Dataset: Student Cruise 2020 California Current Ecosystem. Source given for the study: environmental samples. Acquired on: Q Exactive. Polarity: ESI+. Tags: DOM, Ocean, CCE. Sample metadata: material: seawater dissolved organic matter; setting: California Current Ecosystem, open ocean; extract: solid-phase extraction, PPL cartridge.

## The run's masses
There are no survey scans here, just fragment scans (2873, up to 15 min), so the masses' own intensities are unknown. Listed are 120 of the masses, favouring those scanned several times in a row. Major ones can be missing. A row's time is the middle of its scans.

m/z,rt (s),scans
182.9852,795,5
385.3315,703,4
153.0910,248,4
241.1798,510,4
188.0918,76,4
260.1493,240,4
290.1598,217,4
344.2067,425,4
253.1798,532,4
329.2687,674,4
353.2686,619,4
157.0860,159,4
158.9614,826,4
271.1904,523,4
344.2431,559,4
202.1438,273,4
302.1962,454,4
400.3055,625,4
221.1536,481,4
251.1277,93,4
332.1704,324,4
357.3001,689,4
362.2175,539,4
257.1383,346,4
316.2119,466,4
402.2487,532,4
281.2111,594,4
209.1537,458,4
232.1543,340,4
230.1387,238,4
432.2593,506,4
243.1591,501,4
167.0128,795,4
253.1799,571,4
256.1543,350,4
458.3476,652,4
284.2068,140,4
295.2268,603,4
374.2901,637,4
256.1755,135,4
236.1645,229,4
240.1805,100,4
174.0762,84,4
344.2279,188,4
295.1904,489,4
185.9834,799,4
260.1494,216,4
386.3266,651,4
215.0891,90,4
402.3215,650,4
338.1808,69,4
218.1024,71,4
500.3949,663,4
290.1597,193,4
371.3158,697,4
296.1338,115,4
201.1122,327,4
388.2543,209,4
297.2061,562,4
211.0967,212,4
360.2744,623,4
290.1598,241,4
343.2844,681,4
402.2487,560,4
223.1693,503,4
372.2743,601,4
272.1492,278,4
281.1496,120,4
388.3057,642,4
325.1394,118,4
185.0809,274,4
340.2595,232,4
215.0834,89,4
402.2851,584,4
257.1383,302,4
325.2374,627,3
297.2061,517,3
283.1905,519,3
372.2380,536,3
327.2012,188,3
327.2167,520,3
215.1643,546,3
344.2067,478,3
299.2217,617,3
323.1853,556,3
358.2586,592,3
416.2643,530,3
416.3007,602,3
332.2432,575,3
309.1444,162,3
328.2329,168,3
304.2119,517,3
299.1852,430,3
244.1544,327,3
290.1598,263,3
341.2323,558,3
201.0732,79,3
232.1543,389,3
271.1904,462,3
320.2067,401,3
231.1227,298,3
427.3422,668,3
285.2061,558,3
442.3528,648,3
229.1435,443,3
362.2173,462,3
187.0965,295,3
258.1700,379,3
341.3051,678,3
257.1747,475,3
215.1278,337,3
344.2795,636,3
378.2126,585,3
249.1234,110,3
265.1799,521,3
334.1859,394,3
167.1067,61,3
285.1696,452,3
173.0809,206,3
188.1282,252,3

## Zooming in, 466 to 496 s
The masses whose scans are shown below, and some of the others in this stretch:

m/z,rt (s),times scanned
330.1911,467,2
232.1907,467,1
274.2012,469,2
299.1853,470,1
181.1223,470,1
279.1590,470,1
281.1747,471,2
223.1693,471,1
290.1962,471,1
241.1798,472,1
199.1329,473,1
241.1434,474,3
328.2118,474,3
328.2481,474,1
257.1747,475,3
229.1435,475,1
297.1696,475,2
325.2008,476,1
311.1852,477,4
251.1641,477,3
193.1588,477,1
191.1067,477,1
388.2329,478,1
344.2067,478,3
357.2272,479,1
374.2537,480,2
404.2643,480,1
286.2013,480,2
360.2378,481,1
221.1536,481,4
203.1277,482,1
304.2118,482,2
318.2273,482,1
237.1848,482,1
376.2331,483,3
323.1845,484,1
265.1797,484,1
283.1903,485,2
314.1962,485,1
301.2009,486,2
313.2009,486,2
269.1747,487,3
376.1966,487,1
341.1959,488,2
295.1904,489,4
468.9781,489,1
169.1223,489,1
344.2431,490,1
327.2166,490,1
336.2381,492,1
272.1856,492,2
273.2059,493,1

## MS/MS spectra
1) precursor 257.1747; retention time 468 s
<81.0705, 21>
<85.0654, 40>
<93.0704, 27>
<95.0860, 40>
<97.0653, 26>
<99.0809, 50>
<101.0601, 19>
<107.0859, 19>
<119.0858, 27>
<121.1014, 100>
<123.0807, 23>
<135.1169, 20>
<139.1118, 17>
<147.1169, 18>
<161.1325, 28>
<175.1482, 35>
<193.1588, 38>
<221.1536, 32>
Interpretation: C14H25O4+; most likely C14H24O4 as [M+H]+. No structure assigned.
Peak assignments: m/z 221.1536 C14H21O2+ loss of 2 H2O; m/z 193.1588 C13H21O+ loss of CH2O2 + H2O; m/z 175.1482 C13H19+; m/z 161.1325 C12H17+; m/z 147.1169 C11H15+; m/z 139.1118 C9H15O+ loss of C5H10O3; m/z 119.0858 C9H11+; m/z 107.0859 C8H11+ loss of C6H14O4; m/z 101.0601 C5H9O2+ loss of C9H16O2; m/z 99.0809 C6H11O+ loss of C8H14O3; m/z 97.0653 C6H9O+ loss of C8H16O3; m/z 95.0860 C7H11+ loss of C7H14O4; m/z 93.0704 C7H9+ loss of C7H16O4; m/z 85.0654 C5H9O+ loss of C9H16O3; m/z 81.0705 C6H9+ loss of C8H16O4

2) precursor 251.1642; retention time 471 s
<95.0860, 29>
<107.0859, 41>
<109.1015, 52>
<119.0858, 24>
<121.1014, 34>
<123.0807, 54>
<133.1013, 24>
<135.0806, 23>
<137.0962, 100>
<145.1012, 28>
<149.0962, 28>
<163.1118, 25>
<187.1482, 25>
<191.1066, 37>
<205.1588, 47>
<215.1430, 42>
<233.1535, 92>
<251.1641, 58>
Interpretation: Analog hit: Damsin | C=C1C(=O)OC2C1CCC(C)C1CCC(=O)C12C | [M+H]+ | delta +2.0157 | +H2. Ion C15H23O3+, neutral C15H22O3. Treat the relationship as a lead only.
Peak assignments: m/z 251.1641 precursor; m/z 233.1535 C15H21O2+ loss of H2O; m/z 215.1430 C15H19O+ loss of 2 H2O; m/z 205.1588 C14H21O+ loss of CH2O2; m/z 191.1066 C12H15O2+ loss of C3H8O; m/z 187.1482 C14H19+ loss of CH2O2 + H2O; m/z 163.1118 C11H15O+ loss of C4H8O2; m/z 149.0962 C10H13O+ loss of C5H10O2; m/z 145.1012 C11H13+ loss of C4H10O3; m/z 119.0858 C9H11+ loss of C6H12O3; m/z 109.1015 C8H13+ loss of C7H10O3; m/z 107.0859 C8H11+ loss of C7H12O3; m/z 95.0860 C7H11+ loss of C8H12O3

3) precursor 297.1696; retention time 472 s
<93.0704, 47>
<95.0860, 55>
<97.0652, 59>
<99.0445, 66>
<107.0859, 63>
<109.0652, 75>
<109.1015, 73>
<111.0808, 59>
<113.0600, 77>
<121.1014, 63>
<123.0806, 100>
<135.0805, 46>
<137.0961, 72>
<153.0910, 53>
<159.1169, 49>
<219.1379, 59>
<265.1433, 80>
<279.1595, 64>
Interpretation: Ion formula C16H25O5+; adduct and structure open.
Peak assignments: m/z 279.1595 C16H23O4+ loss of H2O; m/z 265.1433 C15H21O4+ loss of CH4O; m/z 219.1379 C14H19O2+ loss of C2H6O3; m/z 159.1169 C12H15+ loss of C4H10O5; m/z 153.0910 C9H13O2+ loss of C7H12O3; m/z 113.0600 C6H9O2+ loss of C10H16O3; m/z 111.0808 C7H11O+ loss of C9H14O4; m/z 109.1015 C8H13+ loss of C8H12O5; m/z 109.0652 C7H9O+ loss of C9H16O4; m/z 107.0859 C8H11+ loss of C8H14O5; m/z 99.0445 C5H7O2+ loss of C11H18O3; m/z 97.0652 C6H9O+; m/z 95.0860 C7H11+; m/z 93.0704 C7H9+

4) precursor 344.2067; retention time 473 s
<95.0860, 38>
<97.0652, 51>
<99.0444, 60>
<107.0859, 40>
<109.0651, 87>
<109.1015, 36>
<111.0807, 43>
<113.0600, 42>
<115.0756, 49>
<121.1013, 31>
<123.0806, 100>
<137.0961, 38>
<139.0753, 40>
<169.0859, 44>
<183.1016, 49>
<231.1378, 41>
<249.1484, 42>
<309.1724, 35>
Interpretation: C17H30NO6+; most likely C17H26O6 as [M+NH4]+. No structure assigned.
Peak assignments: m/z 249.1484 C15H21O3+; m/z 231.1378 C15H19O2+; m/z 183.1016 C10H15O3+ loss of C7H15NO3; m/z 169.0859 C9H13O3+ loss of C8H17NO3; m/z 139.0753 C8H11O2+; m/z 115.0756 C6H11O2+; m/z 113.0600 C6H9O2+; m/z 111.0807 C7H11O+; m/z 109.1015 C8H13+; m/z 109.0651 C7H9O+; m/z 107.0859 C8H11+; m/z 99.0444 C5H7O2+; m/z 97.0652 C6H9O+; m/z 95.0860 C7H11+

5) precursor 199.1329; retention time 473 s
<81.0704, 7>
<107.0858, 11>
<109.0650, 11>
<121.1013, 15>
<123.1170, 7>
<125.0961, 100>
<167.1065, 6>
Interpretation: C11H19O3+; most likely C11H18O3 as [M+H]+. No structure assigned.
Peak assignments: m/z 167.1065 C10H15O2+ loss of CH4O; m/z 109.0650 C7H9O+ loss of C4H10O2; m/z 107.0858 C8H11+ loss of C3H8O3; m/z 81.0704 C6H9+ loss of C5H10O3

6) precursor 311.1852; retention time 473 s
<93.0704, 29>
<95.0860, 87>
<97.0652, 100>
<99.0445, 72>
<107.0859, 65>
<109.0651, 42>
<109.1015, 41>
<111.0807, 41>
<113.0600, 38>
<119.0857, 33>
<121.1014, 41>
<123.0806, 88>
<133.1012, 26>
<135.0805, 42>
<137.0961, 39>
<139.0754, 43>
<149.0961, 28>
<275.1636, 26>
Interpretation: Ion formula C17H27O5+; adduct and structure open.
Peak assignments: m/z 149.0961 C10H13O+ loss of C7H14O4; m/z 139.0754 C8H11O2+ loss of C9H16O3; m/z 119.0857 C9H11+ loss of C8H16O5; m/z 113.0600 C6H9O2+ loss of C11H18O3; m/z 111.0807 C7H11O+; m/z 109.1015 C8H13+; m/z 109.0651 C7H9O+; m/z 107.0859 C8H11+; m/z 99.0445 C5H7O2+; m/z 97.0652 C6H9O+; m/z 95.0860 C7H11+; m/z 93.0704 C7H9+

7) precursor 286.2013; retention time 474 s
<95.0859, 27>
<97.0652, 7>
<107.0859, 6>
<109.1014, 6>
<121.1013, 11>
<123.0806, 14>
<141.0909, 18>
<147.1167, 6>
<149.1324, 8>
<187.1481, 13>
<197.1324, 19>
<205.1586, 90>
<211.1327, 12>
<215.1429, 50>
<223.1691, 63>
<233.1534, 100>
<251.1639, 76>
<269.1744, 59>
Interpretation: C15H28NO4+; most likely C15H24O4 as [M+NH4]+. No structure assigned.
Peak assignments: m/z 233.1534 C15H21O2+ loss of 2 H2O + NH3; m/z 223.1691 C14H23O2+ loss of CH5NO2; m/z 215.1429 C15H19O+; m/z 211.1327 C12H19O3+ loss of C3H9NO; m/z 205.1586 C14H21O+; m/z 197.1324 C15H17+; m/z 187.1481 C14H19+; m/z 149.1324 C11H17+ loss of C4H11NO4; m/z 147.1167 C11H15+; m/z 141.0909 C8H13O2+ loss of C7H15NO2; m/z 109.1014 C8H13+ loss of C7H15NO4; m/z 107.0859 C8H11+ loss of C7H17NO4; m/z 97.0652 C6H9O+ loss of C9H19NO3; m/z 95.0859 C7H11+ loss of C8H17NO4

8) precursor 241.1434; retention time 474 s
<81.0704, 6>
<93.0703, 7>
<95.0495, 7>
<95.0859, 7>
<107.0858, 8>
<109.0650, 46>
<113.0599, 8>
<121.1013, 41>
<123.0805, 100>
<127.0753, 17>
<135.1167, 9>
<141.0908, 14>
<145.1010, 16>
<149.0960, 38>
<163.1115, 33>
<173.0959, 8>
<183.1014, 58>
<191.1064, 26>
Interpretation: Ion formula C13H21O4+; adduct and structure open.
Peak assignments: m/z 191.1064 C12H15O2+; m/z 183.1014 C10H15O3+ loss of C3H6O; m/z 173.0959 C12H13O+; m/z 163.1115 C11H15O+ loss of C2H6O3; m/z 149.0960 C10H13O+ loss of C3H8O3; m/z 145.1010 C11H13+; m/z 141.0908 C8H13O2+ loss of C5H8O2; m/z 127.0753 C7H11O2+ loss of C6H10O2; m/z 113.0599 C6H9O2+ loss of C7H12O2; m/z 109.0650 C7H9O+ loss of C6H12O3; m/z 107.0858 C8H11+ loss of C5H10O4; m/z 95.0859 C7H11+ loss of C6H10O4; m/z 95.0495 C6H7O+ loss of C7H14O3; m/z 93.0703 C7H9+ loss of C6H12O4; m/z 81.0704 C6H9+ loss of C7H12O4

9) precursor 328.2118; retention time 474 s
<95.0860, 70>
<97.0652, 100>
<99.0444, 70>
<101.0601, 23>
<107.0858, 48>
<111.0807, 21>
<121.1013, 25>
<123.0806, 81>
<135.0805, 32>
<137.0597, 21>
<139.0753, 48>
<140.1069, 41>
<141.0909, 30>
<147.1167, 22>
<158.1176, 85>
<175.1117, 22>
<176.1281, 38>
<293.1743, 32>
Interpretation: Ion formula C17H30NO5+; adduct and structure open.
Peak assignments: m/z 176.1281 C8H18NO3+ loss of C9H12O2; m/z 175.1117 C12H15O+; m/z 158.1176 C8H16NO2+ loss of C9H14O3; m/z 147.1167 C11H15+ loss of C6H15NO5; m/z 141.0909 C8H13O2+ loss of C9H17NO3; m/z 139.0753 C8H11O2+ loss of C9H19NO3; m/z 137.0597 C8H9O2+ loss of C9H21NO3; m/z 111.0807 C7H11O+; m/z 107.0858 C8H11+; m/z 101.0601 C5H9O2+; m/z 99.0444 C5H7O2+; m/z 97.0652 C6H9O+; m/z 95.0860 C7H11+

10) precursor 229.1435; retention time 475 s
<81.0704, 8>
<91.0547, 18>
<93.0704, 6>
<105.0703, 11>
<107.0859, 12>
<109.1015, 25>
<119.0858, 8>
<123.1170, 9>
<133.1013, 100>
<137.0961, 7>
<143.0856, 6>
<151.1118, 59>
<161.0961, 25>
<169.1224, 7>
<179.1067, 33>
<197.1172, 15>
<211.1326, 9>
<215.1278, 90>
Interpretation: C12H21O4+; most likely C12H20O4 as [M+H]+. No structure assigned.
Peak assignments: m/z 215.1278 C11H19O4+ loss of CH2; m/z 211.1326 C12H19O3+ loss of H2O; m/z 197.1172 C11H17O3+ loss of CH4O; m/z 179.1067 C11H15O2+; m/z 169.1224 C10H17O2+ loss of C2H4O2; m/z 161.0961 C11H13O+; m/z 151.1118 C10H15O+ loss of C2H6O3; m/z 143.0856 C11H11+; m/z 119.0858 C9H11+; m/z 109.1015 C8H13+ loss of C4H8O4; m/z 107.0859 C8H11+ loss of C4H10O4; m/z 105.0703 C8H9+; m/z 93.0704 C7H9+ loss of C5H12O4; m/z 91.0547 C7H7+; m/z 81.0704 C6H9+ loss of C6H12O4

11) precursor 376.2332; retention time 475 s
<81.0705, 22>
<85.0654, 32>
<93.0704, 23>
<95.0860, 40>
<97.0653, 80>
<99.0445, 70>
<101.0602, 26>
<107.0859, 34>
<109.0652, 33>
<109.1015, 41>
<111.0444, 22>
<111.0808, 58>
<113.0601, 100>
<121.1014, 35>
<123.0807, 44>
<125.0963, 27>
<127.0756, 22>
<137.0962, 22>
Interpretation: C18H34NO7+; most likely C18H30O7 as [M+NH4]+. No structure assigned.
Peak assignments: m/z 127.0756 C7H11O2+; m/z 113.0601 C6H9O2+; m/z 111.0808 C7H11O+; m/z 111.0444 C6H7O2+; m/z 109.1015 C8H13+; m/z 109.0652 C7H9O+; m/z 107.0859 C8H11+; m/z 101.0602 C5H9O2+; m/z 99.0445 C5H7O2+; m/z 97.0653 C6H9O+; m/z 95.0860 C7H11+; m/z 93.0704 C7H9+; m/z 85.0654 C5H9O+; m/z 81.0705 C6H9+

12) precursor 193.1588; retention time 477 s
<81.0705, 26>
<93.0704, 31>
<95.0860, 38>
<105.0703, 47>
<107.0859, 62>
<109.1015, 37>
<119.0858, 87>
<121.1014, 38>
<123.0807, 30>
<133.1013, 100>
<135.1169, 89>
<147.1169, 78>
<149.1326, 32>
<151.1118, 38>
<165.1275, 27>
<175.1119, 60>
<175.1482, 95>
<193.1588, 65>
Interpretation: Ion formula C13H21O+; adduct and structure open.
Peak assignments: m/z 193.1588 precursor; m/z 175.1482 C13H19+ loss of H2O; m/z 165.1275 C11H17O+ loss of C2H4; m/z 151.1118 C10H15O+ loss of C3H6; m/z 149.1326 C11H17+ loss of C2H4O; m/z 147.1169 C11H15+ loss of C2H6O; m/z 119.0858 C9H11+ loss of C4H10O; m/z 109.1015 C8H13+ loss of C5H8O; m/z 107.0859 C8H11+ loss of C5H10O; m/z 105.0703 C8H9+ loss of C5H12O; m/z 95.0860 C7H11+ loss of C6H10O; m/z 93.0704 C7H9+ loss of C6H12O; m/z 81.0705 C6H9+ loss of C7H12O

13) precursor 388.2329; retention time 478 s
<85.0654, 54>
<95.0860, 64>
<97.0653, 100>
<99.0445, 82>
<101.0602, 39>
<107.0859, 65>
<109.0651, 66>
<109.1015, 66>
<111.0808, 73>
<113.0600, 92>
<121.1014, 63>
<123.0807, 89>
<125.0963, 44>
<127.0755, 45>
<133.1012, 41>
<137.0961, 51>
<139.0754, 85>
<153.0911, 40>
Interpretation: Tentative composition C19H34NO7+.
Peak assignments: m/z 153.0911 C9H13O2+; m/z 139.0754 C8H11O2+; m/z 127.0755 C7H11O2+; m/z 113.0600 C6H9O2+; m/z 111.0808 C7H11O+; m/z 109.1015 C8H13+; m/z 109.0651 C7H9O+; m/z 107.0859 C8H11+; m/z 101.0602 C5H9O2+; m/z 99.0445 C5H7O2+; m/z 97.0653 C6H9O+; m/z 95.0860 C7H11+; m/z 85.0654 C5H9O+

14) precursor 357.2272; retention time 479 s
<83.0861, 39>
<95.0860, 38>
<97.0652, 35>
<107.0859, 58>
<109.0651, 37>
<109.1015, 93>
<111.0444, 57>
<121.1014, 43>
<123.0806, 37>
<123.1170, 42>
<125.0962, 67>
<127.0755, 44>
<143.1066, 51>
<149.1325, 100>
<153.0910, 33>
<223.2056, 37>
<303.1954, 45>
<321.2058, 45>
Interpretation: Ion formula C19H33O6+; adduct and structure open.
Peak assignments: m/z 303.1954 C19H27O3+ loss of 3 H2O; m/z 223.2056 C15H27O+ loss of C4H6O5; m/z 153.0910 C9H13O2+; m/z 149.1325 C11H17+; m/z 143.1066 C8H15O2+; m/z 127.0755 C7H11O2+; m/z 111.0444 C6H7O2+; m/z 109.1015 C8H13+; m/z 109.0651 C7H9O+; m/z 107.0859 C8H11+; m/z 97.0652 C6H9O+; m/z 95.0860 C7H11+; m/z 83.0861 C6H11+

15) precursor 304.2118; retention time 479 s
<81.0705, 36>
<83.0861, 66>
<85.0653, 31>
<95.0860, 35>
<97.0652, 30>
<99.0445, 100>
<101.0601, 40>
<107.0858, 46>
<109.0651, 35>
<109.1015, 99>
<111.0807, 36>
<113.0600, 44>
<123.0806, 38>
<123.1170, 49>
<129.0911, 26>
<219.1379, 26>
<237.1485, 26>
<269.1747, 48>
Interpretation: C15H30NO5+; most likely C15H26O5 as [M+NH4]+. No structure assigned.
Peak assignments: m/z 269.1747 C15H25O4+ loss of H2O + NH3; m/z 237.1485 C14H21O3+; m/z 219.1379 C14H19O2+; m/z 129.0911 C7H13O2+ loss of C8H17NO3; m/z 113.0600 C6H9O2+ loss of C9H21NO3; m/z 111.0807 C7H11O+ loss of C8H19NO4; m/z 109.1015 C8H13+ loss of C7H17NO5; m/z 109.0651 C7H9O+; m/z 107.0858 C8H11+; m/z 101.0601 C5H9O2+; m/z 99.0445 C5H7O2+; m/z 97.0652 C6H9O+; m/z 95.0860 C7H11+; m/z 85.0653 C5H9O+; m/z 83.0861 C6H11+; m/z 81.0705 C6H9+

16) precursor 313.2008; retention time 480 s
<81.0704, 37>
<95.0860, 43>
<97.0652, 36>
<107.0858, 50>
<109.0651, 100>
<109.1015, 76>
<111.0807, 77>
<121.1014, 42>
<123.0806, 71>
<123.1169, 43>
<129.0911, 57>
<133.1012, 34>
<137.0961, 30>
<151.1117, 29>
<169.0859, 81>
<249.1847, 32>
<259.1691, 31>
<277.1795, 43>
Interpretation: Ion formula C17H29O5+; adduct and structure open.
Peak assignments: m/z 259.1691 C17H23O2+ loss of 3 H2O; m/z 249.1847 C16H25O2+ loss of CH2O2 + H2O; m/z 169.0859 C9H13O3+ loss of C8H16O2; m/z 151.1117 C10H15O+ loss of C7H14O4; m/z 129.0911 C7H13O2+ loss of C10H16O3; m/z 111.0807 C7H11O+; m/z 109.1015 C8H13+; m/z 109.0651 C7H9O+; m/z 107.0858 C8H11+; m/z 97.0652 C6H9O+; m/z 95.0860 C7H11+; m/z 81.0704 C6H9+

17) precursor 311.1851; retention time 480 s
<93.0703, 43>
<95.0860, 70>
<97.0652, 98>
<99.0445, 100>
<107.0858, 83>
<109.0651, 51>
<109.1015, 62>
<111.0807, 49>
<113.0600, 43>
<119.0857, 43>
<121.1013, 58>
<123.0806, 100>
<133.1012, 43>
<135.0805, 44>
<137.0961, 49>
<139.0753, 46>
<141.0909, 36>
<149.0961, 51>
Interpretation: Ion formula C17H27O5+; adduct and structure open.
Peak assignments: m/z 149.0961 C10H13O+ loss of C7H14O4; m/z 141.0909 C8H13O2+ loss of C9H14O3; m/z 139.0753 C8H11O2+ loss of C9H16O3; m/z 119.0857 C9H11+ loss of C8H16O5; m/z 113.0600 C6H9O2+ loss of C11H18O3; m/z 111.0807 C7H11O+; m/z 109.1015 C8H13+; m/z 109.0651 C7H9O+; m/z 107.0858 C8H11+; m/z 99.0445 C5H7O2+; m/z 97.0652 C6H9O+; m/z 95.0860 C7H11+; m/z 93.0703 C7H9+

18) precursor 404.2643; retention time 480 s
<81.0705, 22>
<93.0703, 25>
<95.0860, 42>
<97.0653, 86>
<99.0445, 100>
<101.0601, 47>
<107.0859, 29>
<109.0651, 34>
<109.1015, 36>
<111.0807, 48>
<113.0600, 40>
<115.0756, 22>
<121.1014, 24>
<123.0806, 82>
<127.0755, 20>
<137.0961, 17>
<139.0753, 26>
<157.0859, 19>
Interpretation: C20H38NO7+; most likely C20H34O7 as [M+NH4]+. No structure assigned.
Peak assignments: m/z 157.0859 C8H13O3+; m/z 139.0753 C8H11O2+; m/z 127.0755 C7H11O2+; m/z 115.0756 C6H11O2+; m/z 113.0600 C6H9O2+; m/z 111.0807 C7H11O+; m/z 109.1015 C8H13+; m/z 109.0651 C7H9O+; m/z 107.0859 C8H11+; m/z 101.0601 C5H9O2+; m/z 99.0445 C5H7O2+; m/z 97.0653 C6H9O+; m/z 95.0860 C7H11+; m/z 93.0703 C7H9+; m/z 81.0705 C6H9+

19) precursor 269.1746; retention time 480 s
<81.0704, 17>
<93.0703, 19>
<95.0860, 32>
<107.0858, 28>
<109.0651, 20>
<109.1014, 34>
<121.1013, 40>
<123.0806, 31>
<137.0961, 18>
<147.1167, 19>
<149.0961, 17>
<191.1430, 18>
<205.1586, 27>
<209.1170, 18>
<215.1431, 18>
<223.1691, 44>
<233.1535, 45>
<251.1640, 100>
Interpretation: Ion formula C15H25O4+; adduct and structure open.
Peak assignments: m/z 251.1640 C15H23O3+ loss of H2O; m/z 233.1535 C15H21O2+ loss of 2 H2O; m/z 223.1691 C14H23O2+ loss of CH2O2; m/z 215.1431 C15H19O+ loss of 3 H2O; m/z 209.1170 C12H17O3+ loss of C3H8O; m/z 205.1586 C14H21O+ loss of CH2O2 + H2O; m/z 191.1430 C13H19O+ loss of C2H6O3; m/z 149.0961 C10H13O+ loss of C5H12O3; m/z 147.1167 C11H15+ loss of C4H10O4; m/z 109.1014 C8H13+ loss of C7H12O4; m/z 109.0651 C7H9O+ loss of C8H16O3; m/z 107.0858 C8H11+ loss of C7H14O4; m/z 95.0860 C7H11+ loss of C8H14O4; m/z 93.0703 C7H9+ loss of C8H16O4; m/z 81.0704 C6H9+ loss of C9H16O4

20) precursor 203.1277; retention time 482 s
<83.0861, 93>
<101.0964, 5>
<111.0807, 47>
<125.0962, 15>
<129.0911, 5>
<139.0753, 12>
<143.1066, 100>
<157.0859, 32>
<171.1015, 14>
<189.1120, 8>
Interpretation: C10H19O4+; most likely C10H18O4 as [M+H]+. No structure assigned.
Peak assignments: m/z 189.1120 C9H17O4+ loss of CH2; m/z 171.1015 C9H15O3+ loss of CH4O; m/z 157.0859 C8H13O3+ loss of C2H6O; m/z 143.1066 C8H15O2+ loss of C2H4O2; m/z 139.0753 C8H11O2+; m/z 129.0911 C7H13O2+ loss of C3H6O2; m/z 111.0807 C7H11O+ loss of C3H8O3; m/z 101.0964 C6H13O+ loss of C4H6O3; m/z 83.0861 C6H11+ loss of C4H8O4
Structure candidates for C10H18O4 [M+H]+, most likely first: 8-ethoxy-8-oxooctanoic acid, CCOC(=O)CCCCCCC(=O)O: 18%; Dimethyl suberate, COC(=O)CCCCCCC(=O)OC: 13%; Sebacic acid, O=C(O)CCCCCCCCC(=O)O: 9%; COC(=O)CCCCCCCC(=O)O: 8%; something else: 52%

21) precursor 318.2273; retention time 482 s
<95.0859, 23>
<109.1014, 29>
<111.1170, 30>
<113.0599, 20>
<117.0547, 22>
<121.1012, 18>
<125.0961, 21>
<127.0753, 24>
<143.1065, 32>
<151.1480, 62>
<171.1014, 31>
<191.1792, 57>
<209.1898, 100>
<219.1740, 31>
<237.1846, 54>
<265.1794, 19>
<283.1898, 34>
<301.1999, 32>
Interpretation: C16H32NO5+; most likely C16H28O5 as [M+NH4]+. No structure assigned.
Peak assignments: m/z 219.1740 C15H23O+; m/z 209.1898 C14H25O+ loss of C2H7NO4; m/z 191.1792 C14H23+; m/z 171.1014 C9H15O3+ loss of C7H17NO2; m/z 151.1480 C11H19+ loss of C5H13NO5; m/z 143.1065 C8H15O2+ loss of C8H17NO3; m/z 127.0753 C7H11O2+ loss of C9H21NO3; m/z 117.0547 C5H9O3+; m/z 113.0599 C6H9O2+; m/z 111.1170 C8H15+; m/z 109.1014 C8H13+; m/z 95.0859 C7H11+

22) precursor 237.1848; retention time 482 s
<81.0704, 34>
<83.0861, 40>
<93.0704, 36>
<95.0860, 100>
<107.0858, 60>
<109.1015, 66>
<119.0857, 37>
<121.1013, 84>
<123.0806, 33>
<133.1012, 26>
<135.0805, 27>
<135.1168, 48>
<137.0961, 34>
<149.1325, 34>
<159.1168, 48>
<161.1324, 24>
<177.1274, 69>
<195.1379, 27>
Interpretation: Ion formula C15H25O2+; adduct and structure open.
Peak assignments: m/z 195.1379 C12H19O2+ loss of C3H6; m/z 177.1274 C12H17O+ loss of C3H8O; m/z 161.1324 C12H17+ loss of C3H8O2; m/z 159.1168 C12H15+; m/z 149.1325 C11H17+ loss of C4H8O2; m/z 119.0857 C9H11+ loss of C6H14O2; m/z 109.1015 C8H13+ loss of C7H12O2; m/z 107.0858 C8H11+ loss of C7H14O2; m/z 95.0860 C7H11+ loss of C8H14O2; m/z 93.0704 C7H9+ loss of C8H16O2; m/z 83.0861 C6H11+ loss of C9H14O2; m/z 81.0704 C6H9+ loss of C9H16O2

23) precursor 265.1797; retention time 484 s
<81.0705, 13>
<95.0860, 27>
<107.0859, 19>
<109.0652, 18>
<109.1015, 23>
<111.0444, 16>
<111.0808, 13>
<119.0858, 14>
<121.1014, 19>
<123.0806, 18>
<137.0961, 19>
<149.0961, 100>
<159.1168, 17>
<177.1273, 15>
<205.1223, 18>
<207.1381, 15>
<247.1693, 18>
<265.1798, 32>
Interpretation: Appears at about the same time as scan 21, and together they fit one molecule, C16H28O5, as [M+NH4]+ there and [M+H-2H2O]+ here. That would make the ion C16H25O3+.
Peak assignments: m/z 265.1798 precursor; m/z 247.1693 C16H23O2+ loss of H2O; m/z 207.1381 C13H19O2+ loss of C3H6O; m/z 205.1223 C13H17O2+ loss of C3H8O; m/z 177.1273 C12H17O+ loss of C4H8O2; m/z 159.1168 C12H15+ loss of C4H10O3; m/z 149.0961 C10H13O+ loss of C6H12O2; m/z 119.0858 C9H11+ loss of C7H14O3; m/z 111.0808 C7H11O+ loss of C9H14O2; m/z 111.0444 C6H7O2+ loss of C10H18O; m/z 109.1015 C8H13+ loss of C8H12O3; m/z 109.0652 C7H9O+ loss of C9H16O2; m/z 107.0859 C8H11+ loss of C8H14O3; m/z 95.0860 C7H11+ loss of C9H14O3; m/z 81.0705 C6H9+ loss of C10H16O3

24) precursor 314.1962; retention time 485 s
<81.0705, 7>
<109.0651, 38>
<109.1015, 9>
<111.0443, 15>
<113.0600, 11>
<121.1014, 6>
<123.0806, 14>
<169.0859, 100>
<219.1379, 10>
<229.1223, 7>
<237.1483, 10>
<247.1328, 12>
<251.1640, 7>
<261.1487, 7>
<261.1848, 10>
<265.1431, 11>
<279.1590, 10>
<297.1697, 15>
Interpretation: C16H28NO5+; most likely C16H24O5 as [M+NH4]+. No structure assigned.
Peak assignments: m/z 297.1697 C16H25O5+ loss of NH3; m/z 279.1590 C16H23O4+ loss of H2O + NH3; m/z 261.1487 C16H21O3+ loss of 2 H2O + NH3; m/z 251.1640 C15H23O3+ loss of CH5NO2; m/z 247.1328 C15H19O3+; m/z 237.1483 C14H21O3+ loss of C2H7NO2; m/z 229.1223 C15H17O2+; m/z 219.1379 C14H19O2+; m/z 169.0859 C9H13O3+ loss of C7H15NO2; m/z 113.0600 C6H9O2+; m/z 111.0443 C6H7O2+; m/z 109.1015 C8H13+; m/z 109.0651 C7H9O+; m/z 81.0705 C6H9+

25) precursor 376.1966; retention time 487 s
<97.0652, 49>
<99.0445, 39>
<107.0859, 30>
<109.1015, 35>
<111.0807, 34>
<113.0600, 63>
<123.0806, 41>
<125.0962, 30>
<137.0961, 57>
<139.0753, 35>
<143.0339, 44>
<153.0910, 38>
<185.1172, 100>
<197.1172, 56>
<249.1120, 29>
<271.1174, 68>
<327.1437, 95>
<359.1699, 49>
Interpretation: Ion formula C17H30NO8+; adduct and structure open.
Peak assignments: m/z 249.1120 C14H17O4+; m/z 197.1172 C11H17O3+ loss of C6H13NO5; m/z 185.1172 C10H17O3+ loss of C7H13NO5; m/z 153.0910 C9H13O2+; m/z 143.0339 C6H7O4+; m/z 139.0753 C8H11O2+; m/z 113.0600 C6H9O2+; m/z 111.0807 C7H11O+; m/z 109.1015 C8H13+; m/z 107.0859 C8H11+; m/z 99.0445 C5H7O2+; m/z 97.0652 C6H9O+

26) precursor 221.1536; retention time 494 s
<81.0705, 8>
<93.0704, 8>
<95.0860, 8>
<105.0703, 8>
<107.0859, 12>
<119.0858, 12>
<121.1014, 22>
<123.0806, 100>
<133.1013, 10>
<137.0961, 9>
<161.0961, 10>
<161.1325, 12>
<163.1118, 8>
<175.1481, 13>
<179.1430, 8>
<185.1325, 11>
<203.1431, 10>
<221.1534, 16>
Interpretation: Ion formula C14H21O2+; adduct and structure open.
Peak assignments: m/z 221.1534 precursor; m/z 203.1431 C14H19O+ loss of H2O; m/z 185.1325 C14H17+ loss of 2 H2O; m/z 179.1430 C12H19O+ loss of C2H2O; m/z 175.1481 C13H19+ loss of CH2O2; m/z 163.1118 C11H15O+ loss of C3H6O; m/z 161.1325 C12H17+ loss of C2H4O2; m/z 161.0961 C11H13O+ loss of C3H8O; m/z 119.0858 C9H11+ loss of C5H10O2; m/z 107.0859 C8H11+ loss of C6H10O2; m/z 105.0703 C8H9+ loss of C6H12O2; m/z 95.0860 C7H11+ loss of C7H10O2; m/z 93.0704 C7H9+ loss of C7H12O2; m/z 81.0705 C6H9+ loss of C8H12O2

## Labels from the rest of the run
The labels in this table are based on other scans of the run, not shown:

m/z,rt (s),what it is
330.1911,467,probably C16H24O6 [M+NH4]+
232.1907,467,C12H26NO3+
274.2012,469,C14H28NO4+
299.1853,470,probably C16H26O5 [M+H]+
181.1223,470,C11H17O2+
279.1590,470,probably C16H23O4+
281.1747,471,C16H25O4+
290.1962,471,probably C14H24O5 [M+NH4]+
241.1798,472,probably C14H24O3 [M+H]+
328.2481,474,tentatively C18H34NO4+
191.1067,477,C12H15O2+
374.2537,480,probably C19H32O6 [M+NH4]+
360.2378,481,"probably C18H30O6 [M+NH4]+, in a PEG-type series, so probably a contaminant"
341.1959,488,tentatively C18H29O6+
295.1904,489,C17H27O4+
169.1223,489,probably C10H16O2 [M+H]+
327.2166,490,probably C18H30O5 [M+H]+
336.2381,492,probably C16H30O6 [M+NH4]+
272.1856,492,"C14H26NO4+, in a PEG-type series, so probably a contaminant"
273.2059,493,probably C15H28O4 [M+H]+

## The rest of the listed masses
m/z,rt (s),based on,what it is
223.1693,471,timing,probably [M+H-H2O]+ of the molecule that gives 241.1798 (C14H24O3)
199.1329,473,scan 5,probably C11H18O3 [M+H]+
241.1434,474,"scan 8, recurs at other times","C13H21O4+ (perhaps background, or a peak's tail)"
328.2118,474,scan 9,C17H30NO5+
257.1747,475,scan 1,probably C14H24O4 [M+H]+
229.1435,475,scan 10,probably C12H20O4 [M+H]+
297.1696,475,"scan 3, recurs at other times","C16H25O5+ (perhaps background, or a peak's tail)"
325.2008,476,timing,"probably [M+H-H2O]+ of the molecule that gives 360.2378 (C18H30O6), in a PEG-type series, so probably a contaminant"
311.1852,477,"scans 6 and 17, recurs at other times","C17H27O5+ (perhaps background, or a peak's tail)"
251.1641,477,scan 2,probably C15H22O3 [M+H]+
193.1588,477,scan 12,C13H21O+
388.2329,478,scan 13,"tentatively C19H34NO7+, in a PEG-type series, so probably a contaminant"
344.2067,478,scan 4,"probably C17H26O6 [M+NH4]+, in a PEG-type series, so probably a contaminant"
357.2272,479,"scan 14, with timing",probably [M+H]+ of the molecule that gives 374.2537 (C19H32O6)
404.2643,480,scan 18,"probably C20H34O7 [M+NH4]+, in a PEG-type series, so probably a contaminant"
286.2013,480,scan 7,probably C15H24O4 [M+NH4]+
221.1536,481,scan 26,C14H21O2+
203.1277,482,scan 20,probably C10H18O4 [M+H]+
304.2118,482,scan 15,probably C15H26O5 [M+NH4]+
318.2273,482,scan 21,probably C16H28O5 [M+NH4]+
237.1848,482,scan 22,C15H25O2+
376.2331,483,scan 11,probably C18H30O7 [M+NH4]+
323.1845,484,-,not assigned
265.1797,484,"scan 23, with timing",probably [M+H-2H2O]+ of the molecule that gives 318.2273 (C16H28O5)
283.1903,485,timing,probably [M+H-H2O]+ of the molecule that gives 318.2273 (C16H28O5)
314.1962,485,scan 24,probably C16H24O5 [M+NH4]+
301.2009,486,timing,probably [M+H]+ of the molecule that gives 318.2273 (C16H28O5)
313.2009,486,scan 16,C17H29O5+
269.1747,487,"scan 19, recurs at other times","C15H25O4+ (perhaps background, or a peak's tail)"
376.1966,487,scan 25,C17H30NO8+
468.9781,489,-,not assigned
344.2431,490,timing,probably [M+NH4]+ of the molecule that gives 327.2166 (C18H30O5)

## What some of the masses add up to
- At 472 s, 2 masses probably come from one molecule, C14H24O3: 241.1798 [M+H]+ and 223.1693 [M+H-H2O]+.
- At 480 s, 2 masses probably come from one molecule, C19H32O6: 374.2537 [M+NH4]+ and 357.2272 [M+H]+.
- At 481 s, 2 masses probably come from one molecule, C18H30O6, in a PEG-type series, so probably a contaminant: 360.2378 [M+NH4]+ and 325.2008 [M+H-H2O]+.
- At 482 s, 4 masses probably come from one molecule, C16H28O5: 318.2273 [M+NH4]+, 301.2009 [M+H]+, 283.1903 [M+H-H2O]+ and 265.1797 [M+H-2H2O]+.
- At 490 s, 2 masses probably come from one molecule, C18H30O5: 327.2166 [M+H]+ and 344.2431 [M+NH4]+.